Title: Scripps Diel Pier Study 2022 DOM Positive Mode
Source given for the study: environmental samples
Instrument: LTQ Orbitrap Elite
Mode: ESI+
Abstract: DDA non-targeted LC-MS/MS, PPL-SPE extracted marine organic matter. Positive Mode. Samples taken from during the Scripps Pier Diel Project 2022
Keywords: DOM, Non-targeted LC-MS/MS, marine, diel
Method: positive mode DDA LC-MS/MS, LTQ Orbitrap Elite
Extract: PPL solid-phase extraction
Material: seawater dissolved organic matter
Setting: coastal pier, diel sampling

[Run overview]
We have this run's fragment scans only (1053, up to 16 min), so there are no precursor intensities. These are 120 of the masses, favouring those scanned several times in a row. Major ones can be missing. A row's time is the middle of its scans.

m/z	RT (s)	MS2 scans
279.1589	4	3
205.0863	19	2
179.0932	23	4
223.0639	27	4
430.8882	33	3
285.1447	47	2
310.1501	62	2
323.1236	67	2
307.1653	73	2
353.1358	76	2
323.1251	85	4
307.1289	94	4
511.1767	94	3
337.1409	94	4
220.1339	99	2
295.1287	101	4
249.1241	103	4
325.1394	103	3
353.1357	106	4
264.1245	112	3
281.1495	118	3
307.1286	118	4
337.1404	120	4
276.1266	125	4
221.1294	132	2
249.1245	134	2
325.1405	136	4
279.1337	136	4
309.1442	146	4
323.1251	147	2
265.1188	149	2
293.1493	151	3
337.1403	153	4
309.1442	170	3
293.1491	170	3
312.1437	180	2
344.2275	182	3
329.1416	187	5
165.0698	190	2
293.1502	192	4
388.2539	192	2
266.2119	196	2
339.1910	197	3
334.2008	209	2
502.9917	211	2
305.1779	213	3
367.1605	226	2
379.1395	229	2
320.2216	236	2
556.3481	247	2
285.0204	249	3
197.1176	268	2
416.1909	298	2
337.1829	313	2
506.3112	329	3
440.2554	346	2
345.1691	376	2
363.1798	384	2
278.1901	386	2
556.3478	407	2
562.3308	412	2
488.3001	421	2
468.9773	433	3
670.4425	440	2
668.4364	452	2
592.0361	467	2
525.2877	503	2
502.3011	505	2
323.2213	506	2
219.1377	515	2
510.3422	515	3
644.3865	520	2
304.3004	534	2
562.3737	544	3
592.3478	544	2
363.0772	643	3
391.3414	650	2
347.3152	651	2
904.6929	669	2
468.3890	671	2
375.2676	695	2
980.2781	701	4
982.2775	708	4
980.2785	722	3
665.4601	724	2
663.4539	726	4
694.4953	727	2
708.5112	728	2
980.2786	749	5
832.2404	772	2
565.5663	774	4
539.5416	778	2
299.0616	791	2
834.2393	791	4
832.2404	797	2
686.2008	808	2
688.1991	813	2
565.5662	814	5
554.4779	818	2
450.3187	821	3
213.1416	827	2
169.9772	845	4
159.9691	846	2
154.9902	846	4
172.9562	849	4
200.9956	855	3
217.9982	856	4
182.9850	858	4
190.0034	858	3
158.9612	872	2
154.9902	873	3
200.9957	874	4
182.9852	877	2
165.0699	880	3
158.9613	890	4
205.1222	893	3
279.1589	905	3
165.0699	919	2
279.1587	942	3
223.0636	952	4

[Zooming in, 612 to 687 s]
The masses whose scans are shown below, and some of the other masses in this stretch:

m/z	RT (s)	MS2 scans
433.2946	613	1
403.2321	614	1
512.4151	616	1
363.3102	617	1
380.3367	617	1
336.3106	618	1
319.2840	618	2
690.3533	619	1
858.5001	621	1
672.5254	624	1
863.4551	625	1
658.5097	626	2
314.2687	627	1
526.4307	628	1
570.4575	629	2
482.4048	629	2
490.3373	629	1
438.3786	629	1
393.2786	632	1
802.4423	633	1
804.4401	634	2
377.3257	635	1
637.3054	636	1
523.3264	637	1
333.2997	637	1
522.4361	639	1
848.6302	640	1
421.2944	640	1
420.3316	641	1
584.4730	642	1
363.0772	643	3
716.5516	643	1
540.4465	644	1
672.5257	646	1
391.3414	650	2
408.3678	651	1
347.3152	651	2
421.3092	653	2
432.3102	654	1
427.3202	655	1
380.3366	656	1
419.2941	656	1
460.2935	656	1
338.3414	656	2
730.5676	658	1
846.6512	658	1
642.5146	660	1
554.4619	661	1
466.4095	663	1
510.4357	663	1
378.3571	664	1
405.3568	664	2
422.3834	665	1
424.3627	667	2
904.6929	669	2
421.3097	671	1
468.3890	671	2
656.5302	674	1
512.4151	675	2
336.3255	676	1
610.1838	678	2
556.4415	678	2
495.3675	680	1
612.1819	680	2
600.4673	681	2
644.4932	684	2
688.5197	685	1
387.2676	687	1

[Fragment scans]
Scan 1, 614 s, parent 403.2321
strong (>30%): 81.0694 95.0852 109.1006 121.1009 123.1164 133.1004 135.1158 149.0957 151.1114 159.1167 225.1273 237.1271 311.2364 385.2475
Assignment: Ion formula probably C20H35O8+.
Peaks:
159.1167: C12H15+
151.1114: C10H15O+
149.0957: C10H13O+
135.1158: C10H15+
133.1004: C10H13+
123.1164: C9H15+
121.1009: C9H13+
109.1006: C8H13+
95.0852: C7H11+
81.0694: C6H9+

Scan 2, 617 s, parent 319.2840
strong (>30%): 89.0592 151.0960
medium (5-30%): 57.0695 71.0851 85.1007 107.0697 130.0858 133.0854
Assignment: Level 2: Triethylene Glycol Monododecyl Ether | C18H38O4 | [M+H]+ | C(CCCCCCC)CCCCOCCOCCOCCO The spectrum does not place double bonds or branches.
Peaks:
151.0960: C6H15O4+
107.0697: C4H11O3+
85.1007: C6H13+
71.0851: C5H11+
57.0695: C4H9+

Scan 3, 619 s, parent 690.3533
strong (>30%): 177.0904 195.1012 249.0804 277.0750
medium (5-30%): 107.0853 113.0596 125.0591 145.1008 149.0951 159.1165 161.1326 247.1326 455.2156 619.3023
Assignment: Small ions: 159.1165 C12H15+, 149.0951 C10H13O+, 145.1008 C11H13+, 125.0591 C7H9O2+, 113.0596 C6H9O2+, 107.0853 C8H11+.

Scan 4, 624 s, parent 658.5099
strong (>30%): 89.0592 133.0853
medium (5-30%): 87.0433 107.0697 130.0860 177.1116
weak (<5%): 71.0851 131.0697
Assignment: C33H72NO11+; most likely C33H68O11 as [M+NH4]+. No structure assigned. Likely class: Organooxygen compounds.
Peaks:
177.1116: C8H17O4+
133.0853: C6H13O3+
107.0697: C4H11O3+
89.0592: C4H9O2+
87.0433: C4H7O2+
Candidates for C33H68O11 [M+NH4]+, with the chance of each:
C13-Alcohol-10-ethoxylate, CCCCCCCCCCCCCOCCOCCOCCOCCOCCOCCOCCOCCOCCOCCO (0.23)
CCCCCCCCCCCC(C)OCCOCCOCCOCCOCCOCCOCCOCCOCCOCCO (0.20)
CC(C)CCCCCCCCCCOCCOCCOCCOCCOCCOCCOCCOCCOCCOCCO (0.05)
none of these (0.52)

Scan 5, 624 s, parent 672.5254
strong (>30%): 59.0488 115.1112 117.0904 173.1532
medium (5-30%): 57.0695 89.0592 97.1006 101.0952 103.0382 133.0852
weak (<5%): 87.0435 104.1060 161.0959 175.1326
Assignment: C34H74NO11+; most likely C34H70O11 as [M+NH4]+. No structure assigned.
Peaks:
173.1532: C10H21O2+
133.0852: C6H13O3+
117.0904: C6H13O2+
115.1112: C7H15O+
103.0382: C4H7O3+
101.0952: C6H13O+
97.1006: C7H13+
89.0592: C4H9O2+
59.0488: C3H7O+
57.0695: C4H9+
Candidates for C34H70O11 [M+NH4]+, with the chance of each:
CCCCOC(C)COC(C)COC(C)COC(C)COC(C)COC(C)COC(C)COC(C)COC(C)COC(C)CO (0.20)
CCCCOCC(C)OCC(C)OCC(C)OCC(C)OCC(C)OCC(C)OCC(C)OCC(C)OCC(C)OCC(C)O (in silico) (0.18)
none of these (0.62)

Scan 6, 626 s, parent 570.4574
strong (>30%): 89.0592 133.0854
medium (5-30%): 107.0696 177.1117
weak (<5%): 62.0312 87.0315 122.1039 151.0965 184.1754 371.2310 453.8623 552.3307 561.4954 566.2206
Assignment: C29H64NO9+; most likely C29H60O9 as [M+NH4]+. No structure assigned.
Peaks:
177.1117: C8H17O4+
151.0965: C6H15O4+
133.0854: C6H13O3+
107.0696: C4H11O3+
89.0592: C4H9O2+
Candidates for C29H60O9 [M+NH4]+, with the chance of each:
CCCCCCCCCCCC(C)OCCOCCOCCOCCOCCOCCOCCOCCO (0.26)
CCCCCCCCCCCCCOCCOCCOCCOCCOCCOCCOCCOCCO (0.14)
CCCCCCCCCCC(CC)OCCOCCOCCOCCOCCOCCOCCOCCO (in silico) (0.04)
CCCCCCC(CCCCCC)OCCOCCOCCOCCOCCOCCOCCOCCO (in silico) (0.03)
none of these (0.53)

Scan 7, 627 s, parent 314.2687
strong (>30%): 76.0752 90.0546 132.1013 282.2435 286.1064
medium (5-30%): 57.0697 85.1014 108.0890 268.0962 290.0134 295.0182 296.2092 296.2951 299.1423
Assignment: Ion formula C18H36NO3+; adduct and structure open.

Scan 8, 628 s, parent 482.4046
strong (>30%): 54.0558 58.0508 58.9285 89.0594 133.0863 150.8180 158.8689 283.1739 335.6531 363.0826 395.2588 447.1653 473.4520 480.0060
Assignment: Ion formula C25H56NO7+; adduct and structure open. A better scan would help confirm this.

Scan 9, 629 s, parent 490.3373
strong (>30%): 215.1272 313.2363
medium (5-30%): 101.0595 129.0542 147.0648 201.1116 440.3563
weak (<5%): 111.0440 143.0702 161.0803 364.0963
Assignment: C25H48NO8+; most likely C25H44O8 as [M+NH4]+. No structure assigned.
Peaks:
313.2363: C18H33O4+
215.1272: C11H19O4+
201.1116: C10H17O4+
161.0803: C7H13O4+
147.0648: C6H11O4+
143.0702: C7H11O3+
129.0542: C6H9O3+
101.0595: C5H9O2+

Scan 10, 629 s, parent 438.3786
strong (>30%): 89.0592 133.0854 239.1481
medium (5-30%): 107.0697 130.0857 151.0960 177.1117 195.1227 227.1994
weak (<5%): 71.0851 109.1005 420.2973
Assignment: C23H52NO6+; most likely C23H48O6 as [M+NH4]+. No structure assigned. Likely class: Organooxygen compounds.
Peaks:
239.1481: C10H23O6+
227.1994: C14H27O2+
195.1227: C8H19O5+
151.0960: C6H15O4+
107.0697: C4H11O3+
Candidates for C23H48O6 [M+NH4]+, with the chance of each:
2-[2-[2-[2-(2-tridecoxyethoxy)ethoxy]ethoxy]ethoxy]ethanol, CCCCCCCCCCCCCOCCOCCOCCOCCOCCO (0.22)
CCCCCCCCCCCC(C)OCCOCCOCCOCCOCCO (in silico) (0.05)
none of these (0.73)

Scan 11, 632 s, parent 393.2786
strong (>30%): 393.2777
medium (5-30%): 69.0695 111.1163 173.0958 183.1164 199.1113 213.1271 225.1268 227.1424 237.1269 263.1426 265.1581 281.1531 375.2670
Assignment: Ion formula C27H37O2+; adduct and structure open.
Peaks:
393.2777: precursor
375.2670: C27H35O+ (H2O lost)
281.1531: C19H21O2+
265.1581: C19H21O+
263.1426: C19H19O+
237.1269: C17H17O+
227.1424: C16H19O+
225.1268: C16H17O+
213.1271: C15H17O+
199.1113: C14H15O+
183.1164: C14H15+
173.0958: C12H13O+
111.1163: C8H15+
69.0695: C5H9+

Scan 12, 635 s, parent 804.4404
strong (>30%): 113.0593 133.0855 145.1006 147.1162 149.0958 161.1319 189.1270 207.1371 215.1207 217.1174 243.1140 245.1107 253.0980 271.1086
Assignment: Small ions: 161.1319 C12H17+, 149.0958 C10H13O+, 147.1162 C11H15+, 145.1006 C11H13+, 133.0855 C6H13O3+, 113.0593 C6H9O2+. Commonly read as 133.0855 (polyethylene glycol unit), though other structures fit.

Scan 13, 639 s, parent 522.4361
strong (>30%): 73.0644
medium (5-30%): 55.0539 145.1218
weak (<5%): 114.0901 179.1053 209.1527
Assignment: Ion formula C28H60NO7+; adduct and structure open. This ion alone may not settle the call.
Peaks:
145.1218: C8H17O2+
73.0644: C4H9O+
55.0539: C4H7+

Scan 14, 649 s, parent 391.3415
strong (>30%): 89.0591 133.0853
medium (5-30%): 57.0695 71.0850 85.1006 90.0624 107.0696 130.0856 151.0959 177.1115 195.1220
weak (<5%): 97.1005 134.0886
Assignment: [M+H]+ of C22H46O5; a weak lead is 2-[2-[2-(2-tetradecoxyethoxy)ethoxy]ethoxy]ethanol, CCCCCCCCCCCCCCOCCOCCOCCOCCO or something close to it. Likely class: Organooxygen compounds.
Peaks:
195.1220: C8H19O5+
151.0959: C6H15O4+
107.0696: C4H11O3+
85.1006: C6H13+
71.0850: C5H11+
57.0695: C4H9+

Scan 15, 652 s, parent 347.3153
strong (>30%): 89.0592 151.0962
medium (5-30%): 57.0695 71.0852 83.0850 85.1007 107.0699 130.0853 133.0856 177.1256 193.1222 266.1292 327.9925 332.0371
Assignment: [M+H]+ of C20H42O4; a weak lead is 2-[2-(2-tetradecoxyethoxy)ethoxy]ethanol, CCCCCCCCCCCCCCOCCOCCOCCO or something close to it. Likely class: Organooxygen compounds.
Peaks:
151.0962: C6H15O4+
107.0699: C4H11O3+
85.1007: C6H13+
83.0850: C6H11+
71.0852: C5H11+
57.0695: C4H9+

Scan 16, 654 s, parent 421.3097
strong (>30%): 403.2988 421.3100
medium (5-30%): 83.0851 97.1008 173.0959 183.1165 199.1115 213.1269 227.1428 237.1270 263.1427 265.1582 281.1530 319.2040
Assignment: Ion formula C29H41O2+; adduct and structure open.
Peaks:
421.3100: precursor
403.2988: C29H39O+ (H2O lost)
319.2040: C23H27O+
281.1530: C19H21O2+
265.1582: C19H21O+
263.1427: C19H19O+
237.1270: C17H17O+
227.1428: C16H19O+
213.1269: C15H17O+
199.1115: C14H15O+
183.1165: C14H15+
173.0959: C12H13O+
97.1008: C7H13+
83.0851: C6H11+

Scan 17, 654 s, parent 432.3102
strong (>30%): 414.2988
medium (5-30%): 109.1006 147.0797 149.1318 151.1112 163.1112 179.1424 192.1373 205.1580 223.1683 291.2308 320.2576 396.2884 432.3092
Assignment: Ion formula C26H42NO4+; adduct and structure open.
Peaks:
432.3092: precursor
414.2988: C26H40NO3+ (H2O lost)
396.2884: C26H38NO2+ (2 H2O lost)
320.2576: C20H34NO2+
291.2308: C19H31O2+
223.1683: C14H23O2+
205.1580: C14H21O+
192.1373: C12H18NO+
179.1424: C12H19O+
163.1112: C11H15O+
151.1112: C10H15O+
149.1318: C11H17+
147.0797: C10H11O+
109.1006: C8H13+

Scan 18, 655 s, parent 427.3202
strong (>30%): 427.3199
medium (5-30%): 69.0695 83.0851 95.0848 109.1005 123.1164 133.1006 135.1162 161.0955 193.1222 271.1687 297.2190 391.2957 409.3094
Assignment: Ion formula C28H43O3+; adduct and structure open.
Peaks:
427.3199: precursor
409.3094: C28H41O2+ (H2O lost)
271.1687: C18H23O2+
193.1222: C12H17O2+
161.0955: C11H13O+
135.1162: C10H15+
133.1006: C10H13+
123.1164: C9H15+
109.1005: C8H13+
95.0848: C7H11+
83.0851: C6H11+
69.0695: C5H9+

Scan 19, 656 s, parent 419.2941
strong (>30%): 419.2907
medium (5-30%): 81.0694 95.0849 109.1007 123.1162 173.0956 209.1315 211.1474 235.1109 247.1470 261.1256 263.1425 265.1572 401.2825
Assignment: Ion formula C29H39O2+; adduct and structure open.
Peaks:
419.2907: precursor
401.2825: C29H37O+ (H2O lost)
265.1572: C19H21O+
263.1425: C19H19O+
261.1256: C19H17O+
247.1470: C19H19+
235.1109: C17H15O+
211.1474: C16H19+
209.1315: C16H17+
173.0956: C12H13O+
123.1162: C9H15+
109.1007: C8H13+
95.0849: C7H11+
81.0694: C6H9+

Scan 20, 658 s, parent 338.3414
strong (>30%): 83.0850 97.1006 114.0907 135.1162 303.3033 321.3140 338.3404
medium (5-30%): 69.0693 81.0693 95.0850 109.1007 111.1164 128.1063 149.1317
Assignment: C22H44NO+; most likely C22H43NO as [M+H]+. No structure assigned. Likely class: Fatty Acyls.
Peaks:
338.3404: precursor
321.3140: C22H41O+ (NH3 lost)
303.3033: C22H39+ (H2O + NH3 lost)
149.1317: C11H17+
135.1162: C10H15+
128.1063: C7H14NO+
114.0907: C6H12NO+
111.1164: C8H15+
109.1007: C8H13+
97.1006: C7H13+
95.0850: C7H11+
83.0850: C6H11+
81.0693: C6H9+
69.0693: C5H9+

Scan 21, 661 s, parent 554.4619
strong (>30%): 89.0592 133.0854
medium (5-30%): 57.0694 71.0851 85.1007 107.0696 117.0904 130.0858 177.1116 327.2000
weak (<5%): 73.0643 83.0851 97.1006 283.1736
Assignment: Ion formula C29H64NO8+; adduct and structure open. Likely class: Organooxygen compounds.
Peaks:
327.2000: C14H31O8+
117.0904: C6H13O2+
107.0696: C4H11O3+
97.1006: C7H13+
85.1007: C6H13+
71.0851: C5H11+
57.0694: C4H9+

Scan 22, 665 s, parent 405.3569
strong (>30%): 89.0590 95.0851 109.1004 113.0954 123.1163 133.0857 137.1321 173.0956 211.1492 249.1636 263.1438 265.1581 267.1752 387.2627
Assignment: Ion formula C23H49O5+; adduct and structure open. A better scan would help confirm this.
Peaks:
137.1321: C10H17+
123.1163: C9H15+
113.0954: C7H13O+
109.1004: C8H13+
95.0851: C7H11+

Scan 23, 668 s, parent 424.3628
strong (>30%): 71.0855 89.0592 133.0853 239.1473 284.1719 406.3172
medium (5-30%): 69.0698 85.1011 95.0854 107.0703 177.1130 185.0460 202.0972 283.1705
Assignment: [M+NH4]+ of C22H46O6; probably Laureth-5, CCCCCCCCCCCCOCCOCCOCCOCCOCCO or a near isomer.
Peaks:
239.1473: C10H23O6+
107.0703: C4H11O3+
95.0854: C7H11+
85.1011: C6H13+
71.0855: C5H11+
69.0698: C5H9+

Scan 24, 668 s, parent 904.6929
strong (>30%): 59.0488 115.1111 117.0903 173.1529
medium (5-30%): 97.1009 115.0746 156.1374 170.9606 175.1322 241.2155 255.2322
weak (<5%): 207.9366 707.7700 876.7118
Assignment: Ion formula probably C46H98NO15+.
Peaks:
241.2155: C15H29O2+
175.1322: C9H19O3+
173.1529: C10H21O2+
156.1374: C9H18NO+
117.0903: C6H13O2+
115.1111: C7H15O+
115.0746: C6H11O2+
97.1009: C7H13+
59.0488: C3H7O+
Candidates for C46H94O15 [M+NH4]+, with the chance of each:
CCCCOCC(C)OCC(C)OCC(C)OCC(C)OCC(C)OCC(C)OCC(C)OCC(C)OCC(C)OCC(C)OCC(C)OCC(C)OCC(C)OCC(C)O (0.38)
CCCCOC(C)COC(C)COC(C)COC(C)COC(C)COC(C)COC(C)COC(C)COC(C)COC(C)COC(C)COC(C)COC(C)COC(C)CO (0.11)
none of these (0.51)

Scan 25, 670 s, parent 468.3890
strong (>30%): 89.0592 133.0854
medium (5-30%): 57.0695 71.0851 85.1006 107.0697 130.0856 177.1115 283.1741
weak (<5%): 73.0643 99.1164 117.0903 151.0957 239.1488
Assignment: [M+NH4]+ of C24H50O7; a weak lead is Hexaethylene glycol monododecyl ether, CCCCCCCCCCCCOCCOCCOCCOCCOCCOCCO or something close to it.
Peaks:
283.1741: C12H27O7+
117.0903: C6H13O2+
107.0697: C4H11O3+
85.1006: C6H13+
71.0851: C5H11+
57.0695: C4H9+

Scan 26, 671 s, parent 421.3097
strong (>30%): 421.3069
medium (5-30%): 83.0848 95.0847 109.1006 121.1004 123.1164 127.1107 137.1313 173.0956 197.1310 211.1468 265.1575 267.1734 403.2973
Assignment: Ion formula C29H41O2+; adduct and structure open.
Peaks:
421.3069: precursor
403.2973: C29H39O+ (H2O lost)
267.1734: C19H23O+
265.1575: C19H21O+
211.1468: C16H19+
197.1310: C15H17+
173.0956: C12H13O+
137.1313: C10H17+
127.1107: C8H15O+
123.1164: C9H15+
121.1004: C9H13+
109.1006: C8H13+
95.0847: C7H11+
83.0848: C6H11+

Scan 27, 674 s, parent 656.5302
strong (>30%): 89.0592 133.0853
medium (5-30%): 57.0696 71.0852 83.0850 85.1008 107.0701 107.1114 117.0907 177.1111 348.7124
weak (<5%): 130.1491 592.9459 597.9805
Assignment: [M+NH4]+ of C34H70O10; a weak lead is CCCCCCCCCCCCCCCCOCCOCCOCCOCCOCCOCCOCCOCCOCCO or something close to it. Likely class: Organooxygen compounds.
Peaks:
117.0907: C6H13O2+
107.0701: C4H11O3+
85.1008: C6H13+
83.0850: C6H11+
71.0852: C5H11+
57.0696: C4H9+

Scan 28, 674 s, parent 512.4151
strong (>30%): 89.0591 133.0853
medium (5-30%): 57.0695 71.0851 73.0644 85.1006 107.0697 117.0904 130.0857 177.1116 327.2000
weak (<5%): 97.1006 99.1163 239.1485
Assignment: Ion formula C26H58NO8+; adduct and structure open.
Peaks:
327.2000: C14H31O8+
177.1116: C8H17O4+
133.0853: C6H13O3+
117.0904: C6H13O2+
107.0697: C4H11O3+
99.1163: C7H15+
97.1006: C7H13+
89.0591: C4H9O2+
85.1006: C6H13+
73.0644: C4H9O+
71.0851: C5H11+
57.0695: C4H9+

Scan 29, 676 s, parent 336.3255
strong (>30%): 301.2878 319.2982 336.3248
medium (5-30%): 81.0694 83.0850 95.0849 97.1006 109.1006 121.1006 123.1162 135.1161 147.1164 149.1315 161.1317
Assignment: Ion formula C22H42NO+; adduct and structure open.
Peaks:
336.3248: precursor
319.2982: C22H39O+ (NH3 lost)
301.2878: C22H37+ (H2O + NH3 lost)
161.1317: C12H17+
149.1315: C11H17+
147.1164: C11H15+
135.1161: C10H15+
123.1162: C9H15+
121.1006: C9H13+
109.1006: C8H13+
97.1006: C7H13+
95.0849: C7H11+
83.0850: C6H11+
81.0694: C6H9+

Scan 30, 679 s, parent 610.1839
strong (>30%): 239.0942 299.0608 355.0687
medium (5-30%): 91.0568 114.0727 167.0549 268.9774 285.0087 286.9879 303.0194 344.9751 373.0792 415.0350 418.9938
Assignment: Reads as siloxane background ion.

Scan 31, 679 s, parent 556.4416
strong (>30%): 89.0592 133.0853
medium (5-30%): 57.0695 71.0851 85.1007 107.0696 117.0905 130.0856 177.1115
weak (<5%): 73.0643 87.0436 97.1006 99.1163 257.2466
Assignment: Ion formula C28H62NO9+; adduct and structure open.
Peaks:
177.1115: C8H17O4+
133.0853: C6H13O3+
117.0905: C6H13O2+
107.0696: C4H11O3+
97.1006: C7H13+
89.0592: C4H9O2+
87.0436: C4H7O2+
85.1007: C6H13+
73.0643: C4H9O+
71.0851: C5H11+
57.0695: C4H9+

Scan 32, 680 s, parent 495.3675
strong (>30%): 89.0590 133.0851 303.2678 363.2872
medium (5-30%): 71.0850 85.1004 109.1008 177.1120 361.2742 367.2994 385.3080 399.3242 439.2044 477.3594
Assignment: C29H51O6+; most likely C29H50O6 as [M+H]+. No structure assigned.
Peaks:
399.3242: C27H43O2+
385.3080: C26H41O2+
367.2994: C26H39O+
363.2872: C23H39O3+
303.2678: C21H35O+
109.1008: C8H13+
85.1004: C6H13+
71.0850: C5H11+

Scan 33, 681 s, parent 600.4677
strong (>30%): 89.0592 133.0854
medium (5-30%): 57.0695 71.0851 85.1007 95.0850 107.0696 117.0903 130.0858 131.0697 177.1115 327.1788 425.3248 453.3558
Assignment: Ion formula C30H66NO10+; adduct and structure open.
Peaks:
453.3558: C27H49O5+
327.1788: C17H27O6+
177.1115: C8H17O4+
133.0854: C6H13O3+
131.0697: C6H11O3+
117.0903: C6H13O2+
107.0696: C4H11O3+
95.0850: C7H11+
89.0592: C4H9O2+
85.1007: C6H13+
71.0851: C5H11+
57.0695: C4H9+

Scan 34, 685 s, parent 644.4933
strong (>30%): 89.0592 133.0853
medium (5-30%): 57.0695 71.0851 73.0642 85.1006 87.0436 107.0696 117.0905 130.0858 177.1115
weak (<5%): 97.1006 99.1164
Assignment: C32H70NO11+; most likely C32H66O11 as [M+NH4]+. No structure assigned.
Peaks:
177.1115: C8H17O4+
133.0853: C6H13O3+
117.0905: C6H13O2+
107.0696: C4H11O3+
89.0592: C4H9O2+
87.0436: C4H7O2+
85.1006: C6H13+
73.0642: C4H9O+
71.0851: C5H11+
57.0695: C4H9+
Candidates for C32H66O11 [M+NH4]+, with the chance of each:
CCCCCCCCCCCCOCCOCCOCCOCCOCCOCCOCCOCCOCCOCCO (0.53)
none of these (0.47)

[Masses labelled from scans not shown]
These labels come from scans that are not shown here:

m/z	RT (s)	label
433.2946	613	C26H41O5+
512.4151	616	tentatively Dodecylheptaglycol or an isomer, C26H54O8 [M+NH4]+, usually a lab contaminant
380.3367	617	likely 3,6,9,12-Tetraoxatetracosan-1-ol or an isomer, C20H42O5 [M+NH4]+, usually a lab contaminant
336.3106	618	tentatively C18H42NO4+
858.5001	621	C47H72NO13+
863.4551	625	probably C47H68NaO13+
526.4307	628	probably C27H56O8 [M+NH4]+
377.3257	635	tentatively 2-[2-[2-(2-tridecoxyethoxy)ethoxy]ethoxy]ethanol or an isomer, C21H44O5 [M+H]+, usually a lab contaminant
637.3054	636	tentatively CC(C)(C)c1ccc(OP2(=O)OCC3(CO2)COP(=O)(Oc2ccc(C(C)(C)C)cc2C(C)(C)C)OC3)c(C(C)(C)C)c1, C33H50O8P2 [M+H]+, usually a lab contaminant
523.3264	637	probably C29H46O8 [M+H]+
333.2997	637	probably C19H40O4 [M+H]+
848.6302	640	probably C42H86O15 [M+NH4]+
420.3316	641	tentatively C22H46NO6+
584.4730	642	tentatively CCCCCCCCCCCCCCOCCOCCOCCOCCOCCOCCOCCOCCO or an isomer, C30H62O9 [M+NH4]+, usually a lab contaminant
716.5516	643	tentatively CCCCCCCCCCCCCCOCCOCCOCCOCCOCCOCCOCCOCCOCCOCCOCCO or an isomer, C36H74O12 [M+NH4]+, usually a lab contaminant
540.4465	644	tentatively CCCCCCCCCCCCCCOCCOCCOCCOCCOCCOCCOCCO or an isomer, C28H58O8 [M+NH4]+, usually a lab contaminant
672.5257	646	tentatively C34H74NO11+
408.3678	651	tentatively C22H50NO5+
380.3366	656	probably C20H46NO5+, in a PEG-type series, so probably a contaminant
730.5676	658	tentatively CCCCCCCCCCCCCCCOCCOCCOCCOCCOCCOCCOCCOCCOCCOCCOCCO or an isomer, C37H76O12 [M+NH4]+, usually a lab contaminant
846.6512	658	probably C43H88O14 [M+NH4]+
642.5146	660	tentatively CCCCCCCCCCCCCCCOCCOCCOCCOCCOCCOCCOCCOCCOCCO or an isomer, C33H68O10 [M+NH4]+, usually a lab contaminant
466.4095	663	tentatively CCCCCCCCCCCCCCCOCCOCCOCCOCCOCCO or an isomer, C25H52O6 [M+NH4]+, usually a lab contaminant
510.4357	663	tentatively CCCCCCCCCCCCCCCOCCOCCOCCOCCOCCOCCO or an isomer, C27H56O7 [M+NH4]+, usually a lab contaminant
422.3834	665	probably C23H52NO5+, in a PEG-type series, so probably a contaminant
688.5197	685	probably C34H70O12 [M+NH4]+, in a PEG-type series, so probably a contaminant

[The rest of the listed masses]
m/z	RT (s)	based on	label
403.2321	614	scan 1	tentatively C20H35O8+
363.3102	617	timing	probably [M+H]+ of the molecule that gives 380.3367 (likely 3,6,9,12-Tetraoxatetracosan-1-ol or an isomer), usually a lab contaminant
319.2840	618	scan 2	putatively Triethylene Glycol Monododecyl Ether or an isomer, C18H38O4 [M+H]+, usually a lab contaminant
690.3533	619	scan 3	unlabelled
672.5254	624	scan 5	probably C34H70O11 [M+NH4]+
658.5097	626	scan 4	probably C33H68O11 [M+NH4]+
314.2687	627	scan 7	probably C18H36NO3+
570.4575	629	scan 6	probably C29H60O9 [M+NH4]+
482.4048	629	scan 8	probably C25H56NO7+
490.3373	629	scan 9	probably C25H44O8 [M+NH4]+
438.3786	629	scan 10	probably C23H48O6 [M+NH4]+
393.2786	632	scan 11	C27H37O2+
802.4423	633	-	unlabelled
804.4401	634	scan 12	unlabelled
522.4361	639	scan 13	probably C28H60NO7+
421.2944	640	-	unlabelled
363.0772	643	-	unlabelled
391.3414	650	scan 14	tentatively 2-[2-[2-(2-tetradecoxyethoxy)ethoxy]ethoxy]ethanol or an isomer, C22H46O5 [M+H]+, usually a lab contaminant
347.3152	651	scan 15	tentatively 2-[2-(2-tetradecoxyethoxy)ethoxy]ethanol or an isomer, C20H42O4 [M+H]+, usually a lab contaminant
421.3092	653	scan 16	C29H41O2+
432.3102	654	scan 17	C26H42NO4+
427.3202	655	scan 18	C28H43O3+
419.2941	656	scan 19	C29H39O2+
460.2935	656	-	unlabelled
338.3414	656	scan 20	probably C22H43NO [M+H]+
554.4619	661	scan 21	C29H64NO8+, in a PEG-type series, so probably a contaminant
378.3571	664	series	likely a PEG-type polymer or detergent, one of a series with steps of C2H4O
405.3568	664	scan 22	probably C23H49O5+
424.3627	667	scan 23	likely Laureth-5 or an isomer, C22H46O6 [M+NH4]+, usually a lab contaminant
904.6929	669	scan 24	tentatively C46H98NO15+
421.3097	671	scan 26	C29H41O2+
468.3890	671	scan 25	tentatively Hexaethylene glycol monododecyl ether or an isomer, C24H50O7 [M+NH4]+, usually a lab contaminant
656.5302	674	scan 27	tentatively CCCCCCCCCCCCCCCCOCCOCCOCCOCCOCCOCCOCCOCCOCCO or an isomer, C34H70O10 [M+NH4]+, usually a lab contaminant
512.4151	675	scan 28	C26H58NO8+, in a PEG-type series, so probably a contaminant
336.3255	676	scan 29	C22H42NO+
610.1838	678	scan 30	probably a siloxane background ion
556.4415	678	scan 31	C28H62NO9+, in a PEG-type series, so probably a contaminant
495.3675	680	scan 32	probably C29H50O6 [M+H]+
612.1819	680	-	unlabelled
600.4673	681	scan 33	C30H66NO10+, in a PEG-type series, so probably a contaminant
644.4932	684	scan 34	probably C32H66O11 [M+NH4]+, in a PEG-type series, so probably a contaminant
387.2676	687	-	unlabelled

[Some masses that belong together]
- At 617 s, 2 masses probably come from one molecule, likely 3,6,9,12-Tetraoxatetracosan-1-ol or an isomer (C20H42O5), usually a lab contaminant: 380.3367 [M+NH4]+ and 363.3102 [M+H]+.